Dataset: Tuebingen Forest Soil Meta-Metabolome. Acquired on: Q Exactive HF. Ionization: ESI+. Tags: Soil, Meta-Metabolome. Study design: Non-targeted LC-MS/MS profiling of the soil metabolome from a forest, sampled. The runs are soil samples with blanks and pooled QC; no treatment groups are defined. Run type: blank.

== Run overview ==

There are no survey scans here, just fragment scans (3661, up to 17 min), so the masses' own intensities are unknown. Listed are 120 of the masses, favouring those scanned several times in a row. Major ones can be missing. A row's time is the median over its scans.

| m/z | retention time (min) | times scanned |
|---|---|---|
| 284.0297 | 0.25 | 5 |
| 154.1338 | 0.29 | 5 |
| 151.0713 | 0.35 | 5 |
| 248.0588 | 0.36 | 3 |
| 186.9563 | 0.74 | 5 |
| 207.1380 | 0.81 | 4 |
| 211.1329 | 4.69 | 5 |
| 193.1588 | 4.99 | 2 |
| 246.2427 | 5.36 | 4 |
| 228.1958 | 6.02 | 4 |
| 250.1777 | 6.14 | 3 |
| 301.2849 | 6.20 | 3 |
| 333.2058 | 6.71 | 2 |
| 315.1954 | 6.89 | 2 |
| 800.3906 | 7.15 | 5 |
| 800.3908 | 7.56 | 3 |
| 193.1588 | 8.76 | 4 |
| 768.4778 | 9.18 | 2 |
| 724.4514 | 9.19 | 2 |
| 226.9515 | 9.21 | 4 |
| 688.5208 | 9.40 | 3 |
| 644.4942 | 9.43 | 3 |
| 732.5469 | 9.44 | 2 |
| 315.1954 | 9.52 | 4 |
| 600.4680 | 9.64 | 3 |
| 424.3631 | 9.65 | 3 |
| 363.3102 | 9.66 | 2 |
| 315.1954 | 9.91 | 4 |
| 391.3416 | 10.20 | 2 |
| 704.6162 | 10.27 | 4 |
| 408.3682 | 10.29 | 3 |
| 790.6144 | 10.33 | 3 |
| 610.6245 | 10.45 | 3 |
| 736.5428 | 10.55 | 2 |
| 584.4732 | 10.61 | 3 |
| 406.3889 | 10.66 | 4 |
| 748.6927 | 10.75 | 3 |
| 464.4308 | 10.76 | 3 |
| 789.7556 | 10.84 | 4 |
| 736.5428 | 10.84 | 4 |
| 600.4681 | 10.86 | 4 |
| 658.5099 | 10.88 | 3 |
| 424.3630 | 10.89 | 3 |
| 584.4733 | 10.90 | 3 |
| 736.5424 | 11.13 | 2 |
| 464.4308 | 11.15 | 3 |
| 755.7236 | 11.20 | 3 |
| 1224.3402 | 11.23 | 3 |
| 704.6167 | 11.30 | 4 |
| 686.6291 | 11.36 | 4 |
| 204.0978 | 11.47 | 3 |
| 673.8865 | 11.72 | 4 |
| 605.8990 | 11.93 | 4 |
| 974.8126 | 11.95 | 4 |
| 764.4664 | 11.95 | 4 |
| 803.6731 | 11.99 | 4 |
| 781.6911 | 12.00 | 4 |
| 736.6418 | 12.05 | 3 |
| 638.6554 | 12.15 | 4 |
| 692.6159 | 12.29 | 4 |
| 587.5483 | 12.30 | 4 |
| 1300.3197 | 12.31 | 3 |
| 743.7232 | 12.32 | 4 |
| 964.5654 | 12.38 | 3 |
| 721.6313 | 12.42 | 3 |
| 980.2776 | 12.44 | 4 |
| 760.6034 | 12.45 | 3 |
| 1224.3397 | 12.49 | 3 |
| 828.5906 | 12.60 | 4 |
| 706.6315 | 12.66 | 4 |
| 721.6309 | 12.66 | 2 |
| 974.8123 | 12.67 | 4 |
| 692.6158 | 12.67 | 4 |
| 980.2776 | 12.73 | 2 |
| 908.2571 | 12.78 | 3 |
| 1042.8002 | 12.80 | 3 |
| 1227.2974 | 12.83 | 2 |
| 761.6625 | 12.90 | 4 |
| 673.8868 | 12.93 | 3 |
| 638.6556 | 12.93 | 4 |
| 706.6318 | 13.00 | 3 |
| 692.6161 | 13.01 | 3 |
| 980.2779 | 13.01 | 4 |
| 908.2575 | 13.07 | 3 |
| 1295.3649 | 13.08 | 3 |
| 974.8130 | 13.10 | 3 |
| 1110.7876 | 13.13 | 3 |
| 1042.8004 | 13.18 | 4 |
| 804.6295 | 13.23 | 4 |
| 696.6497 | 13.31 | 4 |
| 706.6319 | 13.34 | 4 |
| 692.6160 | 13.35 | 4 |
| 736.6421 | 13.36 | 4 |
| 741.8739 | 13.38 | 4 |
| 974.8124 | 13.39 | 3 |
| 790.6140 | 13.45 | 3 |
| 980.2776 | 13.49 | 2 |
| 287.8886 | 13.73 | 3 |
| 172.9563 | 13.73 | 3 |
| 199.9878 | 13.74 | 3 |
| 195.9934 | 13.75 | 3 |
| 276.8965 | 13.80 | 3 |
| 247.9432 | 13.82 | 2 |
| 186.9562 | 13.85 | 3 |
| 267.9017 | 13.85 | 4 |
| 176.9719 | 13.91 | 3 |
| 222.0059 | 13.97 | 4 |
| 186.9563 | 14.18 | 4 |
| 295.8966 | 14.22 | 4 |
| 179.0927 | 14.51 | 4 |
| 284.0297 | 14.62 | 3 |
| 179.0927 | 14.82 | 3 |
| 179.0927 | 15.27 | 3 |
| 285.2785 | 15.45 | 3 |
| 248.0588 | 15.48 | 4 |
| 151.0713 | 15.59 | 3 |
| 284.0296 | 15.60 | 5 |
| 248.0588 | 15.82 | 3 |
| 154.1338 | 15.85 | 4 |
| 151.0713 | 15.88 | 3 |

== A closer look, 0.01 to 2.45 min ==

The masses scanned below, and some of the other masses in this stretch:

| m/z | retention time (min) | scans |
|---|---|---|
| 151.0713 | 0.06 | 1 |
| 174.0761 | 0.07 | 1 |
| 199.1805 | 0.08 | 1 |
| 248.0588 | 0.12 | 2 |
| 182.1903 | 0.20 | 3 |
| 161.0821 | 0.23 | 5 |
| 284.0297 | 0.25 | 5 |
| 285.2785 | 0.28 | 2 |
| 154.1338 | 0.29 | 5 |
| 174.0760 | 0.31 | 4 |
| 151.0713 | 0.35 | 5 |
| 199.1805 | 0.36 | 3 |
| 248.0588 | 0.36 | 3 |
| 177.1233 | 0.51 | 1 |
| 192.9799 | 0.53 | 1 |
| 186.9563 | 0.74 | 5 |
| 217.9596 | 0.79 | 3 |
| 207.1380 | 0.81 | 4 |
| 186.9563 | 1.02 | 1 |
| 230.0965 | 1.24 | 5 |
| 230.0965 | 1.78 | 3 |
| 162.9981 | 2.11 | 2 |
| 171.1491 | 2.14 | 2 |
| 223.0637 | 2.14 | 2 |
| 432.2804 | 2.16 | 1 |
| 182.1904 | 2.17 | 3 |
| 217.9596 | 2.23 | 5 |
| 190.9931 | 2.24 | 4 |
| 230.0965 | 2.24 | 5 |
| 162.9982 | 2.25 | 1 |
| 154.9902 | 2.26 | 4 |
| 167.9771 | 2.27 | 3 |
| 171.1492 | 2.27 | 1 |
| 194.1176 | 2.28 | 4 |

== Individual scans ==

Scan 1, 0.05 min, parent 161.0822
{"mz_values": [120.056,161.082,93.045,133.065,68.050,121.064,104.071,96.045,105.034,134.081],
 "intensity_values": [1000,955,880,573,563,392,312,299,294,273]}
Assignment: The ion is C8H9N4+. Confidence 0.96.
Peak formulas, by exact mass: 68.050: C4H6N+ (C4H3N3 lost) | 93.045: C5H5N2+ (C3H4N2 lost) | 120.056: C6H6N3+ (C2H3N lost) | 121.064: C6H7N3+• | 161.082: precursor

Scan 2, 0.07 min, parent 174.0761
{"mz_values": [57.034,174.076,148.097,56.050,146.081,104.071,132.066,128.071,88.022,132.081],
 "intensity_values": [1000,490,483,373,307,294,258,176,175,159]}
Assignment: The ion is C7H12NO4+. Confidence 0.98.
Peak formulas, by exact mass: 56.050: C3H6N+ (C4H6O4 lost) | 57.034: C3H5O+ (C4H7NO3 lost) | 104.071: C4H10NO2+ (C3H2O2 lost) | 128.071: C6H10NO2+ (CH2O2 lost) | 132.066: C5H10NO3+ (C2H2O lost) | 146.081: C6H12NO3+ (CO lost) | 174.076: precursor
Possible structures for C7H11NO4 [M+H]+ (probability): 2-(2-oxobutanoylamino)propanoic acid, CCC(=O)C(=O)NC(C)C(=O)O 0.12 | something else 0.88

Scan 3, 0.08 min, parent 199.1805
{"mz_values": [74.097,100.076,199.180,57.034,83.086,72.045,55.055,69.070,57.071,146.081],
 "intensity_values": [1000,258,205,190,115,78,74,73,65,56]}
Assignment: Likely formula C11H22N2O ([M+H]+, ion C11H23N2O+). Confidence 0.95.
Peak formulas, by exact mass: 55.055: C4H7+ (C7H16N2O lost) | 57.034: C3H5O+ (C8H18N2 lost) | 57.071: C4H9+ (C7H14N2O lost) | 69.070: C5H9+ (C6H14N2O lost) | 72.045: C3H6NO+ (C8H17N lost) | 74.097: C4H12N+ (C7H11NO lost) | 83.086: C6H11+ (C5H12N2O lost) | 100.076: C5H10NO+ (C6H13N lost) | 199.180: precursor
Possible structures for C11H22N2O [M+H]+ (probability): 3-cyclohexyl-1,1-diethylurea, CCN(CC)C(=O)NC1CCCCC1 0.19 | something else 0.81

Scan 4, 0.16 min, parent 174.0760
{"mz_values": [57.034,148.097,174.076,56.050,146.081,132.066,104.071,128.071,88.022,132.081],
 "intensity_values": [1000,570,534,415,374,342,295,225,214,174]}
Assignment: The ion is C7H12NO4+. Confidence 0.98.
Peak formulas, by exact mass: 56.050: C3H6N+ (C4H6O4 lost) | 57.034: C3H5O+ (C4H7NO3 lost) | 104.071: C4H10NO2+ (C3H2O2 lost) | 128.071: C6H10NO2+ (CH2O2 lost) | 132.066: C5H10NO3+ (C2H2O lost) | 146.081: C6H12NO3+ (CO lost) | 174.076: precursor
Possible structures for C7H11NO4 [M+H]+ (probability): 2-(2-oxobutanoylamino)propanoic acid, CCC(=O)C(=O)NC(C)C(=O)O 0.12 | something else 0.88

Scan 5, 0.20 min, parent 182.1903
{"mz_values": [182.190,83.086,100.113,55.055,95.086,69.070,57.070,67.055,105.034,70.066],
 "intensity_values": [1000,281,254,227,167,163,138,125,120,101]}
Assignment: The ion is C12H24N+. Confidence 0.99.
Peak formulas, by exact mass: 55.055: C4H7+ (C8H17N lost) | 57.070: C4H9+ (C8H15N lost) | 67.055: C5H7+ (C7H17N lost) | 69.070: C5H9+ (C7H15N lost) | 70.066: C4H8N+ (C8H16 lost) | 83.086: C6H11+ (C6H13N lost) | 95.086: C7H11+ (C5H13N lost) | 100.113: C6H14N+ (C6H10 lost) | 182.190: precursor

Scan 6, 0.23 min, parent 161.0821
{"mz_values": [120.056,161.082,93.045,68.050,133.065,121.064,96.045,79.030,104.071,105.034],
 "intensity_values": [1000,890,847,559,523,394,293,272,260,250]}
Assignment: The ion is C8H9N4+. Confidence 0.96.
Peak formulas, by exact mass: 68.050: C4H6N+ (C4H3N3 lost) | 79.030: C4H3N2+ (C4H6N2 lost) | 93.045: C5H5N2+ (C3H4N2 lost) | 120.056: C6H6N3+ (C2H3N lost) | 121.064: C6H7N3+• | 133.065: C7H7N3+• | 161.082: precursor

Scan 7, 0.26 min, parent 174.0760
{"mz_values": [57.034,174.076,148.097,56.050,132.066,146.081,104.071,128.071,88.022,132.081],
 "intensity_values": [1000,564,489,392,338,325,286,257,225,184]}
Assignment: The ion is C7H12NO4+. Confidence 0.98.
Peak formulas, by exact mass: 56.050: C3H6N+ (C4H6O4 lost) | 57.034: C3H5O+ (C4H7NO3 lost) | 104.071: C4H10NO2+ (C3H2O2 lost) | 128.071: C6H10NO2+ (CH2O2 lost) | 132.066: C5H10NO3+ (C2H2O lost) | 146.081: C6H12NO3+ (CO lost) | 174.076: precursor
Possible structures for C7H11NO4 [M+H]+ (probability): 2-(2-oxobutanoylamino)propanoic acid, CCC(=O)C(=O)NC(C)C(=O)O 0.12 | something else 0.88

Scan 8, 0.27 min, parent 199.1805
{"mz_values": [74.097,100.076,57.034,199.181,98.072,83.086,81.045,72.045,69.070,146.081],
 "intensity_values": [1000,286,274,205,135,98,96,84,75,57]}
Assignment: Likely formula C11H22N2O ([M+H]+, ion C11H23N2O+). Confidence 0.94.
Peak formulas, by exact mass: 57.034: C3H5O+ (C8H18N2 lost) | 69.070: C5H9+ (C6H14N2O lost) | 72.045: C3H6NO+ (C8H17N lost) | 74.097: C4H12N+ (C7H11NO lost) | 81.045: C4H5N2+ | 83.086: C6H11+ (C5H12N2O lost) | 100.076: C5H10NO+ (C6H13N lost) | 199.181: precursor
Possible structures for C11H22N2O [M+H]+ (probability): 3-cyclohexyl-1,1-diethylurea, CCN(CC)C(=O)NC1CCCCC1 0.19 | something else 0.81

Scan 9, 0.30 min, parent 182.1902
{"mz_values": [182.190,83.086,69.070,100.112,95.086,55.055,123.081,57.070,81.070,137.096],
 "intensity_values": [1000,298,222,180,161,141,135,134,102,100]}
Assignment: The ion is C12H24N+. Confidence 0.98.
Peak formulas, by exact mass: 55.055: C4H7+ (C8H17N lost) | 57.070: C4H9+ (C8H15N lost) | 69.070: C5H9+ (C7H15N lost) | 81.070: C6H9+ (C6H15N lost) | 83.086: C6H11+ (C6H13N lost) | 95.086: C7H11+ (C5H13N lost) | 100.112: C6H14N+ (C6H10 lost) | 182.190: precursor

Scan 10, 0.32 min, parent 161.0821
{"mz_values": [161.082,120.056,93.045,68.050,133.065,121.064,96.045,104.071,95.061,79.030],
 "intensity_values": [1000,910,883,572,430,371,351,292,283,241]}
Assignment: The ion is C8H9N4+. Confidence 0.96.
Peak formulas, by exact mass: 68.050: C4H6N+ (C4H3N3 lost) | 79.030: C4H3N2+ (C4H6N2 lost) | 93.045: C5H5N2+ (C3H4N2 lost) | 95.061: C5H7N2+ (C3H2N2 lost) | 120.056: C6H6N3+ (C2H3N lost) | 121.064: C6H7N3+• | 133.065: C7H7N3+• | 161.082: precursor

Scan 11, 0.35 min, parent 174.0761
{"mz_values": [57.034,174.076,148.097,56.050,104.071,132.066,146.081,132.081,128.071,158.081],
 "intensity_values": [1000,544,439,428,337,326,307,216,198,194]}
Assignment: The ion is C7H12NO4+. Confidence 0.98.
Peak formulas, by exact mass: 56.050: C3H6N+ (C4H6O4 lost) | 57.034: C3H5O+ (C4H7NO3 lost) | 104.071: C4H10NO2+ (C3H2O2 lost) | 128.071: C6H10NO2+ (CH2O2 lost) | 132.066: C5H10NO3+ (C2H2O lost) | 146.081: C6H12NO3+ (CO lost) | 174.076: precursor
Possible structures for C7H11NO4 [M+H]+ (probability): 2-(2-oxobutanoylamino)propanoic acid, CCC(=O)C(=O)NC(C)C(=O)O 0.12 | something else 0.88

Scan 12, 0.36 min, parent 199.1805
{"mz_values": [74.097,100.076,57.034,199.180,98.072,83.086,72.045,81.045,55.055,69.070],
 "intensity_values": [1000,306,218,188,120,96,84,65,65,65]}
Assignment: Likely formula C11H22N2O ([M+H]+, ion C11H23N2O+). Confidence 0.95.
Peak formulas, by exact mass: 55.055: C4H7+ (C7H16N2O lost) | 57.034: C3H5O+ (C8H18N2 lost) | 69.070: C5H9+ (C6H14N2O lost) | 72.045: C3H6NO+ (C8H17N lost) | 74.097: C4H12N+ (C7H11NO lost) | 81.045: C4H5N2+ | 83.086: C6H11+ (C5H12N2O lost) | 100.076: C5H10NO+ (C6H13N lost) | 199.180: precursor
Possible structures for C11H22N2O [M+H]+ (probability): 3-cyclohexyl-1,1-diethylurea, CCN(CC)C(=O)NC1CCCCC1 0.19 | something else 0.81

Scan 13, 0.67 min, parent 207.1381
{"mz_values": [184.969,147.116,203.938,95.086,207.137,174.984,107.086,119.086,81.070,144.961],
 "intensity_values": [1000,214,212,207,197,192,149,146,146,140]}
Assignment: Ion formula probably C13H19O2+.

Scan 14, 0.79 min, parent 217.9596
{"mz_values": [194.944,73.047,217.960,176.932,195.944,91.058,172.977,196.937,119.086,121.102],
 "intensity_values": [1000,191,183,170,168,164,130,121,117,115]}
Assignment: No confident match or formula.

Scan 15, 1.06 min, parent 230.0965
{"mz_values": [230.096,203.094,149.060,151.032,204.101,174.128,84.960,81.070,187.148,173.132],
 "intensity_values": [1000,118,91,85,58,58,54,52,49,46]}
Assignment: Fragments with one fitting formula: 81.070 C6H9+.

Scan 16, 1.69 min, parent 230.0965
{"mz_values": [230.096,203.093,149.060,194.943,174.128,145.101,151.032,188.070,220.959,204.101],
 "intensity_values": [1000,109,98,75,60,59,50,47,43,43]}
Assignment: No annotation.

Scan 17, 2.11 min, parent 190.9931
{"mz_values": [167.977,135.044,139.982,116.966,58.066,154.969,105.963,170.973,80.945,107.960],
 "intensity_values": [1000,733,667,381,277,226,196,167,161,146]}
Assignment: Likely inorganic or metal-containing ion. Confidence 0.80.

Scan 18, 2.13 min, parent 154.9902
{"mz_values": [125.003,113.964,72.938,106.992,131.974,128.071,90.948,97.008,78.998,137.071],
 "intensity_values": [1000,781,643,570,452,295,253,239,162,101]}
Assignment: Probably not a sample metabolite as such: iron adduct ion, FeC4H7N2O+. Confidence 0.90.

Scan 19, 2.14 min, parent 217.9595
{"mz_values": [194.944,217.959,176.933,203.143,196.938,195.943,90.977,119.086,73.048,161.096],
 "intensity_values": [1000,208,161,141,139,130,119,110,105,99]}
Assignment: Likely inorganic or metal-containing ion. This scan alone may not settle the call. Confidence 0.78.

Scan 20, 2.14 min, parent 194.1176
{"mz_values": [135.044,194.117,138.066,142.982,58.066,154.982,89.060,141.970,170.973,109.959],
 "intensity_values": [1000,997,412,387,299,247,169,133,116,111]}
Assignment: Likely formula C11H15NO2 ([M+H]+, ion C11H16NO2+). Confidence 0.83.
Peak formulas, by exact mass: 58.066: C3H8N+ (C8H8O2 lost) | 135.044: C8H7O2+ (C3H9N lost) | 194.117: precursor

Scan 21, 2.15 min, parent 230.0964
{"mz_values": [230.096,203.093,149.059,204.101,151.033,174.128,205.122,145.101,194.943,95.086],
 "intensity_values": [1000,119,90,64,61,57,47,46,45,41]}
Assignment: Fragments with one fitting formula: 95.086 C7H11+.

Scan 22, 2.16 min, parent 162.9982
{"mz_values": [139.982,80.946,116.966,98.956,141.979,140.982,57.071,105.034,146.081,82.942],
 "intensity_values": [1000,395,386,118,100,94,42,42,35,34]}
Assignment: Likely inorganic or metal-containing ion. Confidence 0.80.

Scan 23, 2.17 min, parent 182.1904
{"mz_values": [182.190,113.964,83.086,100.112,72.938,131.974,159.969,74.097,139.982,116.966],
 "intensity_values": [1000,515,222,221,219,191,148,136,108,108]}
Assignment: Ion formula probably C12H24N+.

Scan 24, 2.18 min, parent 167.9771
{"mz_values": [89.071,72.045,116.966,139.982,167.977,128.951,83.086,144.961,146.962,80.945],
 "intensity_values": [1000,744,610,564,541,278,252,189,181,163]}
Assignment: Neutral losses: CO to 139.982.

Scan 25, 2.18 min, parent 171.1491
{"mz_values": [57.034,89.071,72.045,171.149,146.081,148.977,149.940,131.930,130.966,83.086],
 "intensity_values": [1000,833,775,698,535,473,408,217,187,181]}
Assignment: Likely formula C9H18N2O ([M+H]+, ion C9H19N2O+). Confidence 0.81.
Peak formulas, by exact mass: 57.034: C3H5O+ (C6H14N2 lost) | 72.045: C3H6NO+ (C6H13N lost) | 83.086: C6H11+ (C3H8N2O lost) | 89.071: C3H9N2O+ (C6H10 lost) | 171.149: precursor

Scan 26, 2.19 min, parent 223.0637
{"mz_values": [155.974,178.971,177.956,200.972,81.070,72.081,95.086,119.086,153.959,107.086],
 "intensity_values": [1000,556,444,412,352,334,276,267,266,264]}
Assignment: Fragments with one fitting formula: 119.086 C9H11+, 107.086 C8H11+, 95.086 C7H11+, 81.070 C6H9+.

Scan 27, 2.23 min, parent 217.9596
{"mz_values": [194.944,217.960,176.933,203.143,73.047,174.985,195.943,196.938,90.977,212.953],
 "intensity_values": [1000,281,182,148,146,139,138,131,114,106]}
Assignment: Unknown.

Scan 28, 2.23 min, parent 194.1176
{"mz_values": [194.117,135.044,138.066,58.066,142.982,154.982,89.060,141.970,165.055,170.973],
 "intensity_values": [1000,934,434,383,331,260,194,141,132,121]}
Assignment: Likely formula C11H15NO2 ([M+H]+, ion C11H16NO2+). Confidence 0.84.
Peak formulas, by exact mass: 58.066: C3H8N+ (C8H8O2 lost) | 135.044: C8H7O2+ (C3H9N lost) | 194.117: precursor

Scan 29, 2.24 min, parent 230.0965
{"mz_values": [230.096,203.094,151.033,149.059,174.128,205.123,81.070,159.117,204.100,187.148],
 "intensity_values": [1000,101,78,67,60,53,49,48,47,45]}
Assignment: Fragments with one fitting formula: 81.070 C6H9+.

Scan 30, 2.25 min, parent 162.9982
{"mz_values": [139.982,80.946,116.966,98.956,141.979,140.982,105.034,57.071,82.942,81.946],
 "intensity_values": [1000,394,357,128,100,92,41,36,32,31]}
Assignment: Likely inorganic or metal-containing ion. Confidence 0.80.

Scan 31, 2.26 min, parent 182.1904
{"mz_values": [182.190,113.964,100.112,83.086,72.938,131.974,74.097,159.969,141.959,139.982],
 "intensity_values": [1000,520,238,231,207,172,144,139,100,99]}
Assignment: Ion formula probably C12H24N+.

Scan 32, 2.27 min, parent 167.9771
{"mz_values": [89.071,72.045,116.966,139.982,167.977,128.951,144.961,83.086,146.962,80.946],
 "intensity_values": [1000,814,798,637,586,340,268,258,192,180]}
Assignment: Neutral losses: CO to 139.982.

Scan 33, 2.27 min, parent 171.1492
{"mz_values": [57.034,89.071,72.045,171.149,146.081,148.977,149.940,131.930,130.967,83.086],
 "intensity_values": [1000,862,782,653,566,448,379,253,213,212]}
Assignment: Likely formula C9H18N2O ([M+H]+, ion C9H19N2O+). Confidence 0.81.
Peak formulas, by exact mass: 57.034: C3H5O+ (C6H14N2 lost) | 72.045: C3H6NO+ (C6H13N lost) | 83.086: C6H11+ (C3H8N2O lost) | 89.071: C3H9N2O+ (C6H10 lost) | 171.149: precursor

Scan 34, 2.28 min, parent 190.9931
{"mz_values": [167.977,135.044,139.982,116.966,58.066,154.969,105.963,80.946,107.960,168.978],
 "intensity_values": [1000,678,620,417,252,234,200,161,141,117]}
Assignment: Likely inorganic or metal-containing ion. Confidence 0.80.

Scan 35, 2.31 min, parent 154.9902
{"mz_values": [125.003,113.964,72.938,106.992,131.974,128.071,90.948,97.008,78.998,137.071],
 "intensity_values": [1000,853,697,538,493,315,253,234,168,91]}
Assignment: Probably not a sample metabolite as such: iron adduct ion, FeC4H7N2O+. Confidence 0.90.

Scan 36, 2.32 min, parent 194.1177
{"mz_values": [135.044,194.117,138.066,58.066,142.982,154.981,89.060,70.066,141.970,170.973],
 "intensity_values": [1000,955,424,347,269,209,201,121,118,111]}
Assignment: Likely formula C11H15NO2 ([M+H]+, ion C11H16NO2+). Confidence 0.82.
Peak formulas, by exact mass: 58.066: C3H8N+ (C8H8O2 lost) | 70.066: C4H8N+ (C7H8O2 lost) | 135.044: C8H7O2+ (C3H9N lost) | 194.117: precursor

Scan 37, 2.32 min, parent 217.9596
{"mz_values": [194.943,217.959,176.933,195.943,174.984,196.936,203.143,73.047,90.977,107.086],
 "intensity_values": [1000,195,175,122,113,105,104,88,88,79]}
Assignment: Not annotated.

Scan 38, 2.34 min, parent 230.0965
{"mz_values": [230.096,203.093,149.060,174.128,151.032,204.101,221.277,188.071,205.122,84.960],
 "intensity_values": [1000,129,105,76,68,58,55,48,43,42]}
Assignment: Unknown.

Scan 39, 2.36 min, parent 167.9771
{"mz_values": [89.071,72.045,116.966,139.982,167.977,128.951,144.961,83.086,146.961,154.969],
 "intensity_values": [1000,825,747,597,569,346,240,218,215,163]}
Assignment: Neutral losses: CO to 139.982.

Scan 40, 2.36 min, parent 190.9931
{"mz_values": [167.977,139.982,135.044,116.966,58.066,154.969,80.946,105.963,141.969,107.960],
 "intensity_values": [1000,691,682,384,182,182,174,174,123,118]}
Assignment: Likely inorganic or metal-containing ion. Confidence 0.80.

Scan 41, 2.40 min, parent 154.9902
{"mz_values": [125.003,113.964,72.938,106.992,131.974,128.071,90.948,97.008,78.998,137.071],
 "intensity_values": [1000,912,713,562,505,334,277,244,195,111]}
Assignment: Probably not a sample metabolite as such: iron adduct ion, FeC4H7N2O+. Confidence 0.90.

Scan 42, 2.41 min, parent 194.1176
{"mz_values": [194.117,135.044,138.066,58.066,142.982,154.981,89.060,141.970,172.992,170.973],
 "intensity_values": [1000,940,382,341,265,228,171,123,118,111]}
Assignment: Likely formula C11H15NO2 ([M+H]+, ion C11H16NO2+). Confidence 0.83.
Peak formulas, by exact mass: 58.066: C3H8N+ (C8H8O2 lost) | 135.044: C8H7O2+ (C3H9N lost) | 194.117: precursor
Possible structures for C11H15NO2 [M+H]+ (probability): 1,3-Benzodioxolylbutanamine, CCC(N)Cc1ccc2c(c1)OCO2 0.14 | something else 0.86

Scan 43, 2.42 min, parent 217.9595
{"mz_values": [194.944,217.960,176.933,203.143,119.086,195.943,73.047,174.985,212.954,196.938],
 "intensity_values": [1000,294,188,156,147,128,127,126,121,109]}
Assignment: No annotation.

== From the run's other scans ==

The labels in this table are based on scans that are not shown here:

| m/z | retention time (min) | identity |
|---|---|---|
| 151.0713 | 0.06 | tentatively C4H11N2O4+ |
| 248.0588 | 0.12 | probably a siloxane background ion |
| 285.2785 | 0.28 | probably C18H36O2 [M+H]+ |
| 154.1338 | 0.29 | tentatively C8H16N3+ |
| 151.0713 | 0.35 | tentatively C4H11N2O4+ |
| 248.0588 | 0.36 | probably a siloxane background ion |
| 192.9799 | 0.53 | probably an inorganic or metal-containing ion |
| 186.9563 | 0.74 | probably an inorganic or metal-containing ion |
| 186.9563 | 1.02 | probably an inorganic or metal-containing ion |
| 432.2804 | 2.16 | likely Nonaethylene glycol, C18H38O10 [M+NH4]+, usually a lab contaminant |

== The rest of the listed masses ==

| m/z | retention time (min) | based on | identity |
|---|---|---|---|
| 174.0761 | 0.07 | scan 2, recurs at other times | C7H12NO4+ (perhaps background, or a peak's tail) |
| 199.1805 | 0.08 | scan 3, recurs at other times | probably C11H22N2O [M+H]+ (perhaps background, or a peak's tail) |
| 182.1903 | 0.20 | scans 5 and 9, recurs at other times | C12H24N+ (perhaps background, or a peak's tail) |
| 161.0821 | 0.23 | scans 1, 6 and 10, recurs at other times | C8H9N4+ (perhaps background, or a peak's tail) |
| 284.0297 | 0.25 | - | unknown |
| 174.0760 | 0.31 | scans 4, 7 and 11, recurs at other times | C7H12NO4+ (perhaps background, or a peak's tail) |
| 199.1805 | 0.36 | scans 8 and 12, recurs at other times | probably C11H22N2O [M+H]+ (perhaps background, or a peak's tail) |
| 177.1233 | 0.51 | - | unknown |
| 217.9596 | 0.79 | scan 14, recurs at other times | unknown (perhaps background, or a peak's tail) |
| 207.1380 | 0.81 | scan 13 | tentatively C13H19O2+ |
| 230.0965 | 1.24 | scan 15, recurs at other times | unknown (perhaps background, or a peak's tail) |
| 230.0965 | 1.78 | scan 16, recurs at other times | unknown (perhaps background, or a peak's tail) |
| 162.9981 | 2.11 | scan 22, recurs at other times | probably an inorganic or metal-containing ion (perhaps background, or a peak's tail) |
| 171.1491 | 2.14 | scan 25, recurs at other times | probably C9H18N2O [M+H]+ (perhaps background, or a peak's tail) |
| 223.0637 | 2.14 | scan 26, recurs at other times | unknown (perhaps background, or a peak's tail) |
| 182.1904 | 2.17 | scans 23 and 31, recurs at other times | tentatively C12H24N+ (perhaps background, or a peak's tail) |
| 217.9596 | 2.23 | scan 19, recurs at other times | probably an inorganic or metal-containing ion (perhaps background, or a peak's tail) |
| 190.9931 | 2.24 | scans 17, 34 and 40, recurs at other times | probably an inorganic or metal-containing ion (perhaps background, or a peak's tail) |
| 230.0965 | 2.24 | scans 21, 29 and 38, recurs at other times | unknown (perhaps background, or a peak's tail) |
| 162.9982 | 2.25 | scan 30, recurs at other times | probably an inorganic or metal-containing ion (perhaps background, or a peak's tail) |
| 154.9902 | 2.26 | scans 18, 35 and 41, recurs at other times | probably an iron adduct ion (perhaps background, or a peak's tail) |
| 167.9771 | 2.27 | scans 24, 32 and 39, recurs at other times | unknown (perhaps background, or a peak's tail) |
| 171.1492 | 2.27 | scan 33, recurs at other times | probably C9H18N2O [M+H]+ (perhaps background, or a peak's tail) |
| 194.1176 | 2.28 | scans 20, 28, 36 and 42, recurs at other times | probably C11H15NO2 [M+H]+ (perhaps background, or a peak's tail) |